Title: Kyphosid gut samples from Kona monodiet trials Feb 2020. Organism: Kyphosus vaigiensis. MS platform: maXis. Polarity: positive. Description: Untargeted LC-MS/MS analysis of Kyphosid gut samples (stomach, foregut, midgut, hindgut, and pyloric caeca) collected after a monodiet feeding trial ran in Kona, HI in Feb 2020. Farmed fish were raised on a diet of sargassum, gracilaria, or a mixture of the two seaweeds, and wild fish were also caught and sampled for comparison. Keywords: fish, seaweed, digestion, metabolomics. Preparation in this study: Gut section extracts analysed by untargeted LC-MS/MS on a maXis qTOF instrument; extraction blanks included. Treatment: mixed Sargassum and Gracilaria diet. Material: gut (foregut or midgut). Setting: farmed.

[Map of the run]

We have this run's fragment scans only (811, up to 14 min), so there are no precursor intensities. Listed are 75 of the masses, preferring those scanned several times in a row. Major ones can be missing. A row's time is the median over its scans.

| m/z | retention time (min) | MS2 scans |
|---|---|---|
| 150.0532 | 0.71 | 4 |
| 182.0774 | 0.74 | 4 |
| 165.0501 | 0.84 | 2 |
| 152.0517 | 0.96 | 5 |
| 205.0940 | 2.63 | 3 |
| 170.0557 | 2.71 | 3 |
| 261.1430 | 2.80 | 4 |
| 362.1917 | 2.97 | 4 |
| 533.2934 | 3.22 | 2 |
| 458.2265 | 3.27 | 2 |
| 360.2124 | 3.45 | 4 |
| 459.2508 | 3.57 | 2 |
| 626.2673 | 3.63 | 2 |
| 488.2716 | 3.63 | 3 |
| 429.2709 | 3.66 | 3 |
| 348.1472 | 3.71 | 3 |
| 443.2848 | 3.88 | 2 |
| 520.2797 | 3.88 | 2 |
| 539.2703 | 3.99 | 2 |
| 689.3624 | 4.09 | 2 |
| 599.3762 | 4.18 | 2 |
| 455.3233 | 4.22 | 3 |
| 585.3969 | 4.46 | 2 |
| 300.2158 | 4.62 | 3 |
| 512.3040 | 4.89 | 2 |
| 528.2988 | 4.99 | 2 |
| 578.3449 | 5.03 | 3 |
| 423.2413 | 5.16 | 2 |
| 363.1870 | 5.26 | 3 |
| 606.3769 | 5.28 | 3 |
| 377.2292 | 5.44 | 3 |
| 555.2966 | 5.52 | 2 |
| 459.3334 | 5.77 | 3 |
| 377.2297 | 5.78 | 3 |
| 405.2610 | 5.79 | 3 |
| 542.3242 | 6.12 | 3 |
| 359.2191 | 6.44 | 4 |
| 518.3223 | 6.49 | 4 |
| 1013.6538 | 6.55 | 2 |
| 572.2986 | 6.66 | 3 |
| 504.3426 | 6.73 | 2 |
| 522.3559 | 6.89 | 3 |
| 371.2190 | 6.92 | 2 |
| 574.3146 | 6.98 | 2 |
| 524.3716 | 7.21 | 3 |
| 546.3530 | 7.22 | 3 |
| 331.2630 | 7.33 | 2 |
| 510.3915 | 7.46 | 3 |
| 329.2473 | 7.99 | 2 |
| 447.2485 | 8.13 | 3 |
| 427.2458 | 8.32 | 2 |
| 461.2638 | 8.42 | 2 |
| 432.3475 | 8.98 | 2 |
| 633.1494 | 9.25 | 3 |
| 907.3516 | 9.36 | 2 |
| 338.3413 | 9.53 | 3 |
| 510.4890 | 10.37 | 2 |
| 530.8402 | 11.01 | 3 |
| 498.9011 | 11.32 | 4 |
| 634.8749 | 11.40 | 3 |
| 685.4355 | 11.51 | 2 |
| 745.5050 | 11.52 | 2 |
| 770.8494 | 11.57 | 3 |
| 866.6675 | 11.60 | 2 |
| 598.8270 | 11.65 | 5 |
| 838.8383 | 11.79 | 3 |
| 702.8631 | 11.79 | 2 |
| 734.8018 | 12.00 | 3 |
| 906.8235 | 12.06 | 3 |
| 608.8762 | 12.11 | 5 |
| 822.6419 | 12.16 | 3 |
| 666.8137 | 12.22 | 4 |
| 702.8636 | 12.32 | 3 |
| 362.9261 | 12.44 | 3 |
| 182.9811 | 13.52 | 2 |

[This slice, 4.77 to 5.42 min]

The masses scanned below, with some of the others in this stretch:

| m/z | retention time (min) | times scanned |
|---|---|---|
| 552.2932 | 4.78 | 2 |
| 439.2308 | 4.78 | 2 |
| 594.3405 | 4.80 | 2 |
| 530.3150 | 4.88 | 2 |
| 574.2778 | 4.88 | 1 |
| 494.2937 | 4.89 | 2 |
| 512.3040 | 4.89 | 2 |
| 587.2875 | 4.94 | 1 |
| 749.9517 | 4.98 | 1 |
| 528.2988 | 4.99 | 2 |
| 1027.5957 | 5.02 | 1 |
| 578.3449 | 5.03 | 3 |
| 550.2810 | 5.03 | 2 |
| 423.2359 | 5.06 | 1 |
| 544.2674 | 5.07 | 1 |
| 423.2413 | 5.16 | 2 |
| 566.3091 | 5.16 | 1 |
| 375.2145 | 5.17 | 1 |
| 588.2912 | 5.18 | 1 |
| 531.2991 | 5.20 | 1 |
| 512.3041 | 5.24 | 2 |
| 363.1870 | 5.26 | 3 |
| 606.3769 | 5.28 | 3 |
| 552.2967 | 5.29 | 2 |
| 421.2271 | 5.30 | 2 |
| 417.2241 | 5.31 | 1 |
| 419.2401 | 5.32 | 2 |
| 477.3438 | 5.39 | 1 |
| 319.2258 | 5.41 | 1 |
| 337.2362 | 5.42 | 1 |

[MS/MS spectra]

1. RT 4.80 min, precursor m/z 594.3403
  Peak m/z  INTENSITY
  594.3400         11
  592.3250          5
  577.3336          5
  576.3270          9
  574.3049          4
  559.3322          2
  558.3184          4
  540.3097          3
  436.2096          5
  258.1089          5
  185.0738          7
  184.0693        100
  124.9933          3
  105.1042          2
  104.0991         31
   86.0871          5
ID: Ion formula probably C28H53NO10P+.

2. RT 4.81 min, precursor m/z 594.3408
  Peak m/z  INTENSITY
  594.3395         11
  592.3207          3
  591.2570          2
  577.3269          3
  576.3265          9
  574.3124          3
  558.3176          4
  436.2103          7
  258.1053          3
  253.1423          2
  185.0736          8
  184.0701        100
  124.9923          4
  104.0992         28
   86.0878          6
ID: Ion formula probably C28H53NO10P+.

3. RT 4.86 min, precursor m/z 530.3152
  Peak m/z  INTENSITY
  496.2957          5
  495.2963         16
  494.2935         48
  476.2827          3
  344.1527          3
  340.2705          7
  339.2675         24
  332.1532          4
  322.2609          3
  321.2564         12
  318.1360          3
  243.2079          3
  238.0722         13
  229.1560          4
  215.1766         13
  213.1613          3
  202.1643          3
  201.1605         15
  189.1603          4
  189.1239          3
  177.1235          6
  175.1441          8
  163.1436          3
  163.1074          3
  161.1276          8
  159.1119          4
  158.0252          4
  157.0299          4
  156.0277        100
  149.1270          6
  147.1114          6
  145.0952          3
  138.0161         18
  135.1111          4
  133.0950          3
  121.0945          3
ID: Ion formula probably C27H48NO7S+. This scan alone may not settle the call.

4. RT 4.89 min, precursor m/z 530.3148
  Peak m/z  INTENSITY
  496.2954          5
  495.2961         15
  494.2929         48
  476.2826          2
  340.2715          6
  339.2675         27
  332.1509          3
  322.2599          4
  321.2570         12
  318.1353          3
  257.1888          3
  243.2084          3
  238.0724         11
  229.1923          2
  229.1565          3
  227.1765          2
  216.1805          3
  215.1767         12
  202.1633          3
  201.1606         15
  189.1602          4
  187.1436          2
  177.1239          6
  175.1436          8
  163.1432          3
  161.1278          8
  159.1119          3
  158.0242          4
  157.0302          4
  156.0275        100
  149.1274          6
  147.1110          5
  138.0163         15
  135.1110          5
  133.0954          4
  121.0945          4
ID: C27H48NO7S+; most likely C27H47NO7S as [M+H]+. No structure assigned. (p = 0.87). Likely class: Steroids and steroid derivatives. This scan alone may not settle the call.
Ranked candidates for C27H47NO7S [M+H]+:
  CC(CCC(=O)NC(CO)CS(=O)(=O)O)C1CCC2C3CCC4CC(O)CCC4(C)C3CC(O)C12C: 0.11
  CC(CCC(=O)NC(CO)CS(=O)(=O)O)C1CCC2C3C(O)CC4CC(O)CCC4(C)C3CCC12C (in silico): 0.06
  CC(CCC(=O)NCC(O)CS(=O)(=O)O)C1CCC2C3C(O)CC4CC(O)CCC4(C)C3CCC12C (in silico): 0.03
  other: 0.80
Assigned peaks:
  m/z 494.2929 C27H44NO5S+ loss of 2 H2O
  m/z 339.2675 C24H35O+
  m/z 321.2570 C24H33+
  m/z 238.0724 C11H12NO5+

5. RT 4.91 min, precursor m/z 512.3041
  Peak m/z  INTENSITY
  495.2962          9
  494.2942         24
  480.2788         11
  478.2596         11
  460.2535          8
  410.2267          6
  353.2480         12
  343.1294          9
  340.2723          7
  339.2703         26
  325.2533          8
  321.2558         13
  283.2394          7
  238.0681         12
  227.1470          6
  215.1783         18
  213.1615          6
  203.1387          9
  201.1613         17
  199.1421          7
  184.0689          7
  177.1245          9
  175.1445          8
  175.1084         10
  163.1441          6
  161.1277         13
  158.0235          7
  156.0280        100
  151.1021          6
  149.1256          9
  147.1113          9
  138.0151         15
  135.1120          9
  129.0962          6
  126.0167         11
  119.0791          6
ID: Appears at about the same time as scan 4, and the two masses fit one molecule, C27H47NO7S, as [M+H]+ there and [M+H-H2O]+ here. So this ion is probably C27H46NO6S+.

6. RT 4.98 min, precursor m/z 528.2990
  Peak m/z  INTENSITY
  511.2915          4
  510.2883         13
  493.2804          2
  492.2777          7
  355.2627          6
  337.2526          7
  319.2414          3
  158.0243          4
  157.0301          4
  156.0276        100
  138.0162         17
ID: C27H46NO7S+; most likely C27H45NO7S as [M+H]+. No structure assigned.

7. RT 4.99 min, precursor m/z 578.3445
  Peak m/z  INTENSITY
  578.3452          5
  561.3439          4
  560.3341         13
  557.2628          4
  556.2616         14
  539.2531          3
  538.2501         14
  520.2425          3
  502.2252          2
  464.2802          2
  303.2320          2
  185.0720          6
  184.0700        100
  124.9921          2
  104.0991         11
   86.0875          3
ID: Ion formula probably C28H53NO9P+.

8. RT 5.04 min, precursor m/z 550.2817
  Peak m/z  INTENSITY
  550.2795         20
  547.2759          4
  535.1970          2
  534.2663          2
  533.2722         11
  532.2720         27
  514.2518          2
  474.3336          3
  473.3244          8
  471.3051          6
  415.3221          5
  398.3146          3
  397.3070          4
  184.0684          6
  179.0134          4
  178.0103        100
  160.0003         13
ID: Comes out with scan 6, and the two masses fit one molecule, C27H45NO7S, as [M+H]+ there and [M+Na]+ here. That would make the ion C27H45NNaO7S+.
Ranked candidates for C27H45NO7S [M+Na]+:
  CC(CCC(=O)NC(CO)CS(=O)(=O)O)C1CCC2C3C(O)CC4CC(=O)CCC4(C)C3CCC12C (in silico): 0.14
  other: 0.86
Assigned peaks:
  m/z 550.2795 C27H45NNaO7S+ (precursor)
  m/z 532.2720 C27H43NNaO6S+ loss of H2O
  m/z 178.0103 C6H5NNaO4+

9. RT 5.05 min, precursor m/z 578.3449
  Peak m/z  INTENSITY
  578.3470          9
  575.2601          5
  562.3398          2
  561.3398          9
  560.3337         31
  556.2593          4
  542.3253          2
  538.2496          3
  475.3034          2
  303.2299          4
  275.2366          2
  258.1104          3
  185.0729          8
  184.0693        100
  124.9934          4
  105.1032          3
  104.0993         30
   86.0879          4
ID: Ion formula probably C28H53NO9P+.

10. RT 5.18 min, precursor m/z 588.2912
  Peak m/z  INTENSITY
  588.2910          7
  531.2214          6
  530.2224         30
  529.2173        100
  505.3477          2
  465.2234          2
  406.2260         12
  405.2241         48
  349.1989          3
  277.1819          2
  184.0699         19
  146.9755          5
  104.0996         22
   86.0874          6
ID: C26H48NNaO10P+; most likely C26H48NO10P as [M+Na]+. No structure assigned. (p = 0.89).
Ranked candidates for C26H48NO10P [M+Na]+:
  CCCCCC(O)C=CC1C(O)CC(O)C1CC=CCC(=O)OC(CO)COP(=O)([O-])OCC[N+](C)(C)C (in silico): 0.19
  other: 0.81
Assigned peaks:
  m/z 588.2910 C26H48NNaO10P+ (precursor)
  m/z 529.2173 C23H39NaO10P+ loss of C3H9N

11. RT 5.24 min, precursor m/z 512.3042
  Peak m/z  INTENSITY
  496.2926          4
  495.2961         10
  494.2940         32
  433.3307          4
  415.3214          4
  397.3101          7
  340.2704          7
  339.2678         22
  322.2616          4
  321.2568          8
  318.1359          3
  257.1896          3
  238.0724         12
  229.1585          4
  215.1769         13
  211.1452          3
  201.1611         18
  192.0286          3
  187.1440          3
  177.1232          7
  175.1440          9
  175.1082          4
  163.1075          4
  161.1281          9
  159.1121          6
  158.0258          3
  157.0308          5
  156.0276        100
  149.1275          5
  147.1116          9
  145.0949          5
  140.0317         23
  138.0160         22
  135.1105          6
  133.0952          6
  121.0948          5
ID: Ion formula probably C27H46NO6S+.

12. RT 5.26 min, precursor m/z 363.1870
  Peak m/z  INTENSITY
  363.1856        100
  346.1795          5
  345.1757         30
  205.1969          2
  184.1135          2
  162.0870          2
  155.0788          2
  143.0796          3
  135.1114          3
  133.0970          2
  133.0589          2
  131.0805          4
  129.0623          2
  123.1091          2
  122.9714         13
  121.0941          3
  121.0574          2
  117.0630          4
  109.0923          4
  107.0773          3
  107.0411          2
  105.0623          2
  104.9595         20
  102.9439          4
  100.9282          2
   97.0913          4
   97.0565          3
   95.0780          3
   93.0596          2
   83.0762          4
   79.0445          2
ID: Losses from the precursor: H2O to 345.1757. Fragments with one fitting formula: 133.0970 C5H13N2O2+.

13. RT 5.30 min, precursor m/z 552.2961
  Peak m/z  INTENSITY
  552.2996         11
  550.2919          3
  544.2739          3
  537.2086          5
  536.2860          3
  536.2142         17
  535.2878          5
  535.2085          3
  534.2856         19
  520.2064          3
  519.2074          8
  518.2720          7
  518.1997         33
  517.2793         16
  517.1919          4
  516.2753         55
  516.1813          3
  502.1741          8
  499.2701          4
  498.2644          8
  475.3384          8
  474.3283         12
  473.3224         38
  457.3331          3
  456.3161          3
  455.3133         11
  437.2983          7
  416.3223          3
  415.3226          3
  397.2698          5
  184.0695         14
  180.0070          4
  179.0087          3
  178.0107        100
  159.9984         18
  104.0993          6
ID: C27H47NNaO7S+; most likely C27H47NO7S as [M+Na]+. No structure assigned. (p = 0.89). Likely class: Steroids and steroid derivatives.
Ranked candidates for C27H47NO7S [M+Na]+:
  CC(CCC(=O)NC(CO)CS(=O)(=O)O)C1CCC2C3CCC4CC(O)CCC4(C)C3CC(O)C12C: 0.30
  CC(CCC(=O)NC(CO)CS(=O)(=O)O)C1CCC2C3C(O)CC4CC(O)CCC4(C)C3CCC12C (in silico): 0.11
  other: 0.59
Assigned peaks:
  m/z 552.2996 C27H47NNaO7S+ (precursor)
  m/z 534.2856 C27H45NNaO6S+ loss of H2O
  m/z 473.3224 C27H46NaO5+ loss of HNO2S
  m/z 455.3133 C27H44NaO4+ loss of H3NO3S
  m/z 397.2698 C24H38NaO3+ loss of C3H9NO4S
  m/z 178.0107 C6H5NNaO4+

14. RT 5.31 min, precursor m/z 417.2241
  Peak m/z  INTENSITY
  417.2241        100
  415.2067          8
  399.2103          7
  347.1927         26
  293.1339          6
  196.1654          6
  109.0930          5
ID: Ion formula probably C22H34NaO6+. This scan alone may not settle the call.

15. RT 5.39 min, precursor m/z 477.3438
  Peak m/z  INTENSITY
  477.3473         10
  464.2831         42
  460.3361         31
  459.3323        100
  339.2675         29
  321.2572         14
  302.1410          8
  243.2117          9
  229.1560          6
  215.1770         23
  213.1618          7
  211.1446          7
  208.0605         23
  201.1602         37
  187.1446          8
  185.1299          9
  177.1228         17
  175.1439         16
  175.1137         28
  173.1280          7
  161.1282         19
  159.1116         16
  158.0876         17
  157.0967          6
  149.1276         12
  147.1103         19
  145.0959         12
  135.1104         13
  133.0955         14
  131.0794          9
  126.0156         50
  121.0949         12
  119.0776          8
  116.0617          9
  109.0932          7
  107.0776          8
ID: Ion formula probably C26H45N4O4+.

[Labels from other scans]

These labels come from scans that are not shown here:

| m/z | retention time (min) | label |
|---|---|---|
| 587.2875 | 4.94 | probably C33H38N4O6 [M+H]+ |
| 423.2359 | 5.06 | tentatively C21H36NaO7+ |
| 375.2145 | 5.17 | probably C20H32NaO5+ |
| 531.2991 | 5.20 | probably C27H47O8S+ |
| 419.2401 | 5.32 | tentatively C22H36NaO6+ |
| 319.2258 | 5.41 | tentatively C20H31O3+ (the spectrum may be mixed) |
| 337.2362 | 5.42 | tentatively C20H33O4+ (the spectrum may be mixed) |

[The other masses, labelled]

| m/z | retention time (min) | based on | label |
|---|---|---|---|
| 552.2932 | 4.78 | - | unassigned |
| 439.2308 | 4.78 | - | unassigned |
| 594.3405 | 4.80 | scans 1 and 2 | tentatively C28H53NO10P+ |
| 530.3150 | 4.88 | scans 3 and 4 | probably C27H47NO7S [M+H]+ |
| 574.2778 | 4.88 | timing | probably [M+2Na-H]+ of the molecule that gives 530.3150 (C27H47NO7S) |
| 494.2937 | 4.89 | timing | probably [M+H-2H2O]+ of the molecule that gives 530.3150 (C27H47NO7S) |
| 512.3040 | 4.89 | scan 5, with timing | probably [M+H-H2O]+ of the molecule that gives 530.3150 (C27H47NO7S) |
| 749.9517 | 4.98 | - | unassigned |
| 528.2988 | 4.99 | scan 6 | probably C27H45NO7S [M+H]+ |
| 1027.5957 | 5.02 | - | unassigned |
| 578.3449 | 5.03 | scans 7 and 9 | tentatively C28H53NO9P+ |
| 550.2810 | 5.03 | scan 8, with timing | probably [M+Na]+ of the molecule that gives 528.2988 (C27H45NO7S) |
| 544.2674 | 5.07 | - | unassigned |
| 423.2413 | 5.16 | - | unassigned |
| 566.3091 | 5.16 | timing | probably [M+H]+ of the molecule that gives 588.2912 (C26H48NO10P) |
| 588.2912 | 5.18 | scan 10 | probably C26H48NO10P [M+Na]+ |
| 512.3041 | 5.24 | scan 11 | tentatively C27H46NO6S+ |
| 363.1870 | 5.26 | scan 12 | unassigned |
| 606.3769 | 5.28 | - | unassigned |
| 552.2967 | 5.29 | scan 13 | probably C27H47NO7S [M+Na]+ |
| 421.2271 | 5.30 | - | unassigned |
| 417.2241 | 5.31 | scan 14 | tentatively C22H34NaO6+ |
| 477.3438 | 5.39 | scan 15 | tentatively C26H45N4O4+ |

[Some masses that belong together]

- At 4.88 min, 4 masses probably come from one molecule, C27H47NO7S: 530.3150 [M+H]+, 512.3040 [M+H-H2O]+, 494.2937 [M+H-2H2O]+ and 574.2778 [M+2Na-H]+.
- At 4.99 min, 2 masses probably come from one molecule, C27H45NO7S: 528.2988 [M+H]+ and 550.2810 [M+Na]+.
- At 5.18 min, 2 masses probably come from one molecule, C26H48NO10P: 588.2912 [M+Na]+ and 566.3091 [M+H]+.